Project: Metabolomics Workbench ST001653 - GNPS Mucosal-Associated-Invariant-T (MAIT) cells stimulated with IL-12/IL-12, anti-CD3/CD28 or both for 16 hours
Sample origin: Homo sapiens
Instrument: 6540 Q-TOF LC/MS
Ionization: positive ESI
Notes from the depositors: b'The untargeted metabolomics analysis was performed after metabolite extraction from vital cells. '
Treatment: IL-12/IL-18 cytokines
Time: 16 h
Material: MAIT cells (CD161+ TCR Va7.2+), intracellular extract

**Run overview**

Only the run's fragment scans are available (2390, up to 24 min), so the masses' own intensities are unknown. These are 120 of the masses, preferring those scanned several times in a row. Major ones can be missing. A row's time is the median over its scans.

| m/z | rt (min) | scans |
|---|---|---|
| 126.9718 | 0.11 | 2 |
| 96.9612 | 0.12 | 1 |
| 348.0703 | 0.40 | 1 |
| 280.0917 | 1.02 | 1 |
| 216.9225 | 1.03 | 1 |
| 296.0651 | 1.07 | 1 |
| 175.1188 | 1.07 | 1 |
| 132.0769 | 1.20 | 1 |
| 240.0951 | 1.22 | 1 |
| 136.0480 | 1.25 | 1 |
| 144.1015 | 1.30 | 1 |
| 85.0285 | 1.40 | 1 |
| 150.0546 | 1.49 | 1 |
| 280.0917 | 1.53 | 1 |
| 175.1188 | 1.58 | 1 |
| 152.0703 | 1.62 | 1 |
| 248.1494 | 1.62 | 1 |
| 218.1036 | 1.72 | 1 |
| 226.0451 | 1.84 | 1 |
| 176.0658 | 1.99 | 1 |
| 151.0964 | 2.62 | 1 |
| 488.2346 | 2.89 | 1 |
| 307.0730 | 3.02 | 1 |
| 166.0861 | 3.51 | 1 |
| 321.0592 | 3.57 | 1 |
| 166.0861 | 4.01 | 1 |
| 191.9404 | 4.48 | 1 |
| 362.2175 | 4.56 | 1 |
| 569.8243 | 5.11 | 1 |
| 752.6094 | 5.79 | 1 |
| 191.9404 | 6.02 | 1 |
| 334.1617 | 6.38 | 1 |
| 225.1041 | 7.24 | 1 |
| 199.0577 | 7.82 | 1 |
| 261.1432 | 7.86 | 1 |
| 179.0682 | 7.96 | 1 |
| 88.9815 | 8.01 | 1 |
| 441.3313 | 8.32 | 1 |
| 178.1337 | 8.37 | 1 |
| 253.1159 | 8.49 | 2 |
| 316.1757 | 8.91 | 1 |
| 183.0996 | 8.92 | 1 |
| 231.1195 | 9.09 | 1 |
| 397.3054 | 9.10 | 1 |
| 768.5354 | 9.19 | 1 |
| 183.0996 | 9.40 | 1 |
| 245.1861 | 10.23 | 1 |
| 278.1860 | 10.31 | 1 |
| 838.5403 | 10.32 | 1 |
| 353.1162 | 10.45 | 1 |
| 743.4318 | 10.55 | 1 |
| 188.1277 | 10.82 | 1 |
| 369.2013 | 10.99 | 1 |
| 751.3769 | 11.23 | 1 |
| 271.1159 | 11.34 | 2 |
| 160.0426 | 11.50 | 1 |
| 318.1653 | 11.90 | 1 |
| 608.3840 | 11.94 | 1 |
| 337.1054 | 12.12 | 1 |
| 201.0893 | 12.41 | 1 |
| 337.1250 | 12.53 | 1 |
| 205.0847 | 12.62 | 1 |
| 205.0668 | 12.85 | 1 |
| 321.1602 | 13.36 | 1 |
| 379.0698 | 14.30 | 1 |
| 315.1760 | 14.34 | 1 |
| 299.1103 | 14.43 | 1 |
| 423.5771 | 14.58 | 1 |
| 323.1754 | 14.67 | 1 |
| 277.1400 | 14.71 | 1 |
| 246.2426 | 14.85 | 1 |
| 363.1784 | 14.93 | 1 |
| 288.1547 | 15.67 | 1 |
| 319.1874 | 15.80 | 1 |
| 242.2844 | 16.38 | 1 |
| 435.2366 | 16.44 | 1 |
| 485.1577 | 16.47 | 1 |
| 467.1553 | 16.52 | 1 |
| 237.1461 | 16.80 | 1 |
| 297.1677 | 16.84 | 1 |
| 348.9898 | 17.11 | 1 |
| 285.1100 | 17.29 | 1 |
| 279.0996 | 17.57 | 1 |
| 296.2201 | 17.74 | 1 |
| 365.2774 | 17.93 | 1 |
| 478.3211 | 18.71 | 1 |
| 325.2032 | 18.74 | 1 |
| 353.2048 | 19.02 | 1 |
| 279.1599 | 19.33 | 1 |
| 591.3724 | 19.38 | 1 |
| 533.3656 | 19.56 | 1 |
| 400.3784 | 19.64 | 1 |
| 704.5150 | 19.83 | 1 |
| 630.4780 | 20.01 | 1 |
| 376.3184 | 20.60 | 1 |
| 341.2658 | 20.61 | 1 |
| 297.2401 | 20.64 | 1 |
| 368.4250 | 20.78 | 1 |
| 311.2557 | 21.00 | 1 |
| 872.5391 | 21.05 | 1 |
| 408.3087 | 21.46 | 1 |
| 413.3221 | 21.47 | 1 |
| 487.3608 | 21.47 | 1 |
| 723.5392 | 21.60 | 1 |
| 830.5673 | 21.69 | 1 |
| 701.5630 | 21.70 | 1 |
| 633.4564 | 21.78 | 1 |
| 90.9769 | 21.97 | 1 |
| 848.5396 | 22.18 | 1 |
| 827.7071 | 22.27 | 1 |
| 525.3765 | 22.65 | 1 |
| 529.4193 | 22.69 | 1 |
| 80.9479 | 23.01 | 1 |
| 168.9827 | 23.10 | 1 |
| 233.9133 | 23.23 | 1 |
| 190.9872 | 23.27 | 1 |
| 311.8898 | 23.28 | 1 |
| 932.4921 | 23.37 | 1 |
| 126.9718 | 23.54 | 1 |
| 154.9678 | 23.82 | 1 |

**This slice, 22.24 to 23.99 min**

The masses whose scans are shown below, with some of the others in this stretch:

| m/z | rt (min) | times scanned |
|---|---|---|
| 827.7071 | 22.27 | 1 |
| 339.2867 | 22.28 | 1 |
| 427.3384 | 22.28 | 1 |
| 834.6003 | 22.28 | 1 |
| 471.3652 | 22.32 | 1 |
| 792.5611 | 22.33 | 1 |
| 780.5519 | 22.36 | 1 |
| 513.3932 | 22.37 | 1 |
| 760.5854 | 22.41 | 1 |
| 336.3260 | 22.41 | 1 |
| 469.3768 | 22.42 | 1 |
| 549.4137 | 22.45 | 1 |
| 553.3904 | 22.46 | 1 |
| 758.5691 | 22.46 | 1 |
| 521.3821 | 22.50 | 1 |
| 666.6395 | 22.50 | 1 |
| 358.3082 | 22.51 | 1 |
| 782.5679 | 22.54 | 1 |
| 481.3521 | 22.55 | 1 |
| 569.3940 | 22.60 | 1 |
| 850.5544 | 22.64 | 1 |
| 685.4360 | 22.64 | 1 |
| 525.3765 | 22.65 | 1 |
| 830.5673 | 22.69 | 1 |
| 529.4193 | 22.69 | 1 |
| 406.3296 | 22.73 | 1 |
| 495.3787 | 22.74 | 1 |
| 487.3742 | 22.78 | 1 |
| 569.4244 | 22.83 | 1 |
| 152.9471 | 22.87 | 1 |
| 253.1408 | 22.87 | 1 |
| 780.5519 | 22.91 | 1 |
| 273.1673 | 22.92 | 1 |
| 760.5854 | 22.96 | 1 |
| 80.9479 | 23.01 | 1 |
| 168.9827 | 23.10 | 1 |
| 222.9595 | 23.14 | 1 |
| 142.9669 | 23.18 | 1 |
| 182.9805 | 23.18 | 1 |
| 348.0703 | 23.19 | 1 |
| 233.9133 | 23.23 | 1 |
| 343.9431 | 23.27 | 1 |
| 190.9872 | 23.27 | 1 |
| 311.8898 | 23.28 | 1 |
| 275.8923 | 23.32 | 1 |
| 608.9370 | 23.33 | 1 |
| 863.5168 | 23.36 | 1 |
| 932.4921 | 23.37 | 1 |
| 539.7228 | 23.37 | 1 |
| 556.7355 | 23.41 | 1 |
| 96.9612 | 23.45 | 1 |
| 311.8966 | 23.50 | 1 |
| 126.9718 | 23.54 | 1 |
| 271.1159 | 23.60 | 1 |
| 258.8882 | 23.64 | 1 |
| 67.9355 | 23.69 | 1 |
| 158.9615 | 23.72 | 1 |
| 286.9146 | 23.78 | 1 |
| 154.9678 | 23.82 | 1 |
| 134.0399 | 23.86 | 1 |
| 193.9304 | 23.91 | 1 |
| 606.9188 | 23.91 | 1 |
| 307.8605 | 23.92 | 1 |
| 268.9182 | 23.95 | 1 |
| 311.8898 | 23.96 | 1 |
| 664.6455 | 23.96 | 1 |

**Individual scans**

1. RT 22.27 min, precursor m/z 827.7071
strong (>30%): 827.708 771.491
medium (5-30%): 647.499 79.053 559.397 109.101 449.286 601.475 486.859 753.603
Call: By mass alone: 109.101 C8H13+.

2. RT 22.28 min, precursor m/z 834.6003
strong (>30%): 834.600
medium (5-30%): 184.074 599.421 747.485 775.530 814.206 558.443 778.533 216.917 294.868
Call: Ion C48H85NO8P+, likely [M+H]+ of C48H84NO8P; structure open.

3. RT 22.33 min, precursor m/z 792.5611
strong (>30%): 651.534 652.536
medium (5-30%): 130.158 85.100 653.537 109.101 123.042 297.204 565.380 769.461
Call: By mass alone: 130.158 C8H20N+, 109.101 C8H13+.

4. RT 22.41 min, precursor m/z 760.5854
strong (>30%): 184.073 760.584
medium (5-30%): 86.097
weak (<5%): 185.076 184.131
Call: Fragments are those of a phosphatidylcholine. Mass fits PC 34:1, C42H82NO8P, as [M+H]+.
Fragment ions: 86.097 C5H12N+ | 184.073 C5H15NO4P+ | 760.584 C42H83NO8P+ (precursor)

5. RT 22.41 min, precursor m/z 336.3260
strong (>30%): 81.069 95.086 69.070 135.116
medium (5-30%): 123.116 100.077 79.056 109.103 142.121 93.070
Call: Ion formula C22H42NO+; adduct and structure open.
Fragment ions: 69.070 C5H9+ | 81.069 C6H9+ | 93.070 C7H9+ | 95.086 C7H11+ | 123.116 C9H15+ | 135.116 C10H15+

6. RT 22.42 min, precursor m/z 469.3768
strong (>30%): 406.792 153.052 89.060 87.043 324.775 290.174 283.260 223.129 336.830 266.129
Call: By mass alone: 89.060 C4H9O2+, 87.043 C4H7O2+. Commonly read as 89.060 (polyethylene glycol unit), though other structures fit.

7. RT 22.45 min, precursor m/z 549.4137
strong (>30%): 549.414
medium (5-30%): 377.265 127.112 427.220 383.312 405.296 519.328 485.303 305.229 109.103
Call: By mass alone: 127.112 C8H15O+.

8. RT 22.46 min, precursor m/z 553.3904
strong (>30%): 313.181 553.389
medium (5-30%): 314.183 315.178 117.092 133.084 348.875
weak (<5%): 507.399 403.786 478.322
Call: Tentative composition C30H58NaO5S+.
Candidates for C30H58O5S [M+Na]+, with the chance of each: Didodecyl 3,3'-sulphinylbispropionate, CCCCCCCCCCCCOC(=O)CC[S+]([O-])CCC(=O)OCCCCCCCCCCCC (0.37) | something else (0.63)
Fragment ions: 313.181 C15H30NaO3S+ | 553.389 C30H58NaO5S+ (precursor)

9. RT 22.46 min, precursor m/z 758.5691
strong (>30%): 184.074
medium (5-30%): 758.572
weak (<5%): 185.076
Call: Fragments are those of a phosphatidylcholine. Mass fits PC 34:2, C42H80NO8P, as [M+H]+.
Fragment ions: 184.074 C5H15NO4P+ | 758.572 C42H81NO8P+ (precursor)

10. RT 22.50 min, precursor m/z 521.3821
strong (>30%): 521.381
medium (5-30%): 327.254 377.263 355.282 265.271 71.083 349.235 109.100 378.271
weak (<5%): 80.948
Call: Tentative composition C29H54NaO6+. This scan alone may not settle the call.

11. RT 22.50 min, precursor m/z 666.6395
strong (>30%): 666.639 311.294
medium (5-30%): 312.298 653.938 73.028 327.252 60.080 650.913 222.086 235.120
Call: Tentative composition C42H84NO4+.
Fragment ions: 60.080 C3H10N+ | 73.028 C3H5O2+ | 311.294 C20H39O2+ | 327.252 C19H35O4+ | 666.639 C42H84NO4+ (precursor)

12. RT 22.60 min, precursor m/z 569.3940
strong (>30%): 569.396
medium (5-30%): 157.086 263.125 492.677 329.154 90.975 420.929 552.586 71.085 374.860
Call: By mass alone: 157.086 C8H13O3+, 71.085 C5H11+.

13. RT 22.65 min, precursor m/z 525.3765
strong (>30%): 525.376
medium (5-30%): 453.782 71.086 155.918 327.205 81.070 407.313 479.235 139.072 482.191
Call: By mass alone: 81.070 C6H9+, 71.086 C5H11+.

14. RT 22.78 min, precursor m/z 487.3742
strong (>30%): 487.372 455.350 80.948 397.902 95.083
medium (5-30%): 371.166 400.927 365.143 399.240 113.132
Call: Precursor loses CH4O to 455.350. By mass alone: 113.132 C8H17+.

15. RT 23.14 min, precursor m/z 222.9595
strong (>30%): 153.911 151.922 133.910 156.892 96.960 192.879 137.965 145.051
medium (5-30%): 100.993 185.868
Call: Reads as inorganic or metal-containing ion.

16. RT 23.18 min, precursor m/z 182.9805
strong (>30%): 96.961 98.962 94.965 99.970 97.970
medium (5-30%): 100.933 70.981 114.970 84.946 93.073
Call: Reads as inorganic or metal-containing ion.

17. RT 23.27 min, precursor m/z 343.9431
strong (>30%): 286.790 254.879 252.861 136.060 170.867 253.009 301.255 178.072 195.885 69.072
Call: Reads as inorganic or metal-containing ion.

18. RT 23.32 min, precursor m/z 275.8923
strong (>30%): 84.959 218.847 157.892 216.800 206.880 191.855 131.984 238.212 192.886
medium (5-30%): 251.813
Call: Reads as inorganic or metal-containing ion.

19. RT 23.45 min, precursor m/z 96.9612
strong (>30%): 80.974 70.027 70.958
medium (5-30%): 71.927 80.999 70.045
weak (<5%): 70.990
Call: Reads as inorganic or metal-containing ion. This scan alone may not settle the call.

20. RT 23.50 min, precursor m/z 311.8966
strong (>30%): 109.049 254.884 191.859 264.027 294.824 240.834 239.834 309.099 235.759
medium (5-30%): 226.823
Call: Reads as inorganic or metal-containing ion.

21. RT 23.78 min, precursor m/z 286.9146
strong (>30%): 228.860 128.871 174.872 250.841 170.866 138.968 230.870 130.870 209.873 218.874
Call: Reads as inorganic or metal-containing ion.

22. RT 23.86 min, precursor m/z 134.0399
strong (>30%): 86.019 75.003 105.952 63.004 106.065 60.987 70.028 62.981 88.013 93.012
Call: No annotation.

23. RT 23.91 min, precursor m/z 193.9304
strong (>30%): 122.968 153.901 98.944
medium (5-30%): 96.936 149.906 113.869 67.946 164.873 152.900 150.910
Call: Reads as inorganic or metal-containing ion.

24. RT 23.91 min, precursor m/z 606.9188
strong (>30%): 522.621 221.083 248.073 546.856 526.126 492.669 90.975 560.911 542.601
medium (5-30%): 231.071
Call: Reads as inorganic or metal-containing ion.

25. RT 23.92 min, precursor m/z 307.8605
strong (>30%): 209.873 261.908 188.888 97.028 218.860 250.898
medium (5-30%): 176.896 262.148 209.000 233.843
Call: Reads as inorganic or metal-containing ion.

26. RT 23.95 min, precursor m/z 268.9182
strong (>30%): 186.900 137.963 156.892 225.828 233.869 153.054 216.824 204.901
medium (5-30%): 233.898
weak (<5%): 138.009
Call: Reads as inorganic or metal-containing ion.

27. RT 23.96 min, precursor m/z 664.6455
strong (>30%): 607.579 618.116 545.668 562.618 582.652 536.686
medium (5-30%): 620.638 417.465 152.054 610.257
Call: Reads as inorganic or metal-containing ion.

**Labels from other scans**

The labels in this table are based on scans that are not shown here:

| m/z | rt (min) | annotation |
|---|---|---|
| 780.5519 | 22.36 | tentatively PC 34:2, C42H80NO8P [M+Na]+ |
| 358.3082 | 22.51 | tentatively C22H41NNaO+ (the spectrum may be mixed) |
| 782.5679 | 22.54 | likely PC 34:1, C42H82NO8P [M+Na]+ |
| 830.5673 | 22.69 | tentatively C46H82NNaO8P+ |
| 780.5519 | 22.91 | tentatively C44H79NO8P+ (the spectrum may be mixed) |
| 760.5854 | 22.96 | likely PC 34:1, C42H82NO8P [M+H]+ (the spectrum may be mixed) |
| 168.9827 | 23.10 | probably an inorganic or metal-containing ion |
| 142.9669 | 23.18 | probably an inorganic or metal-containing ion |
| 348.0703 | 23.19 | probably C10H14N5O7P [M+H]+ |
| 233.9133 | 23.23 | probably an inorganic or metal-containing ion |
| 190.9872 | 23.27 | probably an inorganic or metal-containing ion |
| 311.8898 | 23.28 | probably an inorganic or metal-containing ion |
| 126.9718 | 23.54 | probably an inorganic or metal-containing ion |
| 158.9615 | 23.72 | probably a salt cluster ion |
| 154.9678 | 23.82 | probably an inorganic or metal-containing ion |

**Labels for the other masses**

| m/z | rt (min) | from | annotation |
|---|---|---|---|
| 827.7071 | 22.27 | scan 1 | unlabelled |
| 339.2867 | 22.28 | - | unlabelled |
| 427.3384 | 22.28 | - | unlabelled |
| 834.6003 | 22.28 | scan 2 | probably C48H84NO8P [M+H]+ |
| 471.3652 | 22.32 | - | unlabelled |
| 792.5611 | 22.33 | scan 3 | unlabelled |
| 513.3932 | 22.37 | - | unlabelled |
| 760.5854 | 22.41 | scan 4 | PC 34:1, C42H82NO8P [M+H]+ |
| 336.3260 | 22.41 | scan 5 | C22H42NO+ |
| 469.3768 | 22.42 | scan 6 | unlabelled |
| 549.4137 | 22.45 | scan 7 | unlabelled |
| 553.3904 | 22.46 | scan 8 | tentatively C30H58NaO5S+ |
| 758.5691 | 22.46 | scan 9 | PC 34:2, C42H80NO8P [M+H]+ |
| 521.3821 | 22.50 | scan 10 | tentatively C29H54NaO6+ |
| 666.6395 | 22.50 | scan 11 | tentatively C42H84NO4+ |
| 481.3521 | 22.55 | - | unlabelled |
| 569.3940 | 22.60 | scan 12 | unlabelled |
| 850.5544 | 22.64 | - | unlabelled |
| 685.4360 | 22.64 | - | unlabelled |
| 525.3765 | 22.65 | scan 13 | unlabelled |
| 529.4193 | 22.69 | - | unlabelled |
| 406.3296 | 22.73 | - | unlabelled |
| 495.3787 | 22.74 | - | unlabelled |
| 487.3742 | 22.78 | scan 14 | unlabelled |
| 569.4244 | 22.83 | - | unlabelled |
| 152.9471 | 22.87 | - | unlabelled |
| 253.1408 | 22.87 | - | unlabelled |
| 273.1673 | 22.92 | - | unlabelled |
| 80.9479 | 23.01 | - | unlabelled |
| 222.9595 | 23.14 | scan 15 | probably an inorganic or metal-containing ion |
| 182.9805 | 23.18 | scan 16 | probably an inorganic or metal-containing ion |
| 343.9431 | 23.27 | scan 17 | probably an inorganic or metal-containing ion |
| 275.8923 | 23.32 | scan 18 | probably an inorganic or metal-containing ion |
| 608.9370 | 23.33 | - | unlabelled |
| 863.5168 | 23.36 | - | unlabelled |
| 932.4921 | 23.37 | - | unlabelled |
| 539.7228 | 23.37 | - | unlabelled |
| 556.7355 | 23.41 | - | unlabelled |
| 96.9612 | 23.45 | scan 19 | probably an inorganic or metal-containing ion |
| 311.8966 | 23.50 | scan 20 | probably an inorganic or metal-containing ion |
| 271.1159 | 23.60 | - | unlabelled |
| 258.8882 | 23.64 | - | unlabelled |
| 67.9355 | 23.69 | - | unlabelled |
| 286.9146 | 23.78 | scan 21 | probably an inorganic or metal-containing ion |
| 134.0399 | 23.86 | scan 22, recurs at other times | unlabelled (perhaps background, or a peak's tail) |
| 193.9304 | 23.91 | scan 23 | probably an inorganic or metal-containing ion |
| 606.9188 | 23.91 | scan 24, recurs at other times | probably an inorganic or metal-containing ion (perhaps background, or a peak's tail) |
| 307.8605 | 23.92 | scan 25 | probably an inorganic or metal-containing ion |
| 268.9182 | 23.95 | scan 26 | probably an inorganic or metal-containing ion |
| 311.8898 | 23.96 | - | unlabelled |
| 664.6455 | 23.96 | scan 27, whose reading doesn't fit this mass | unlabelled |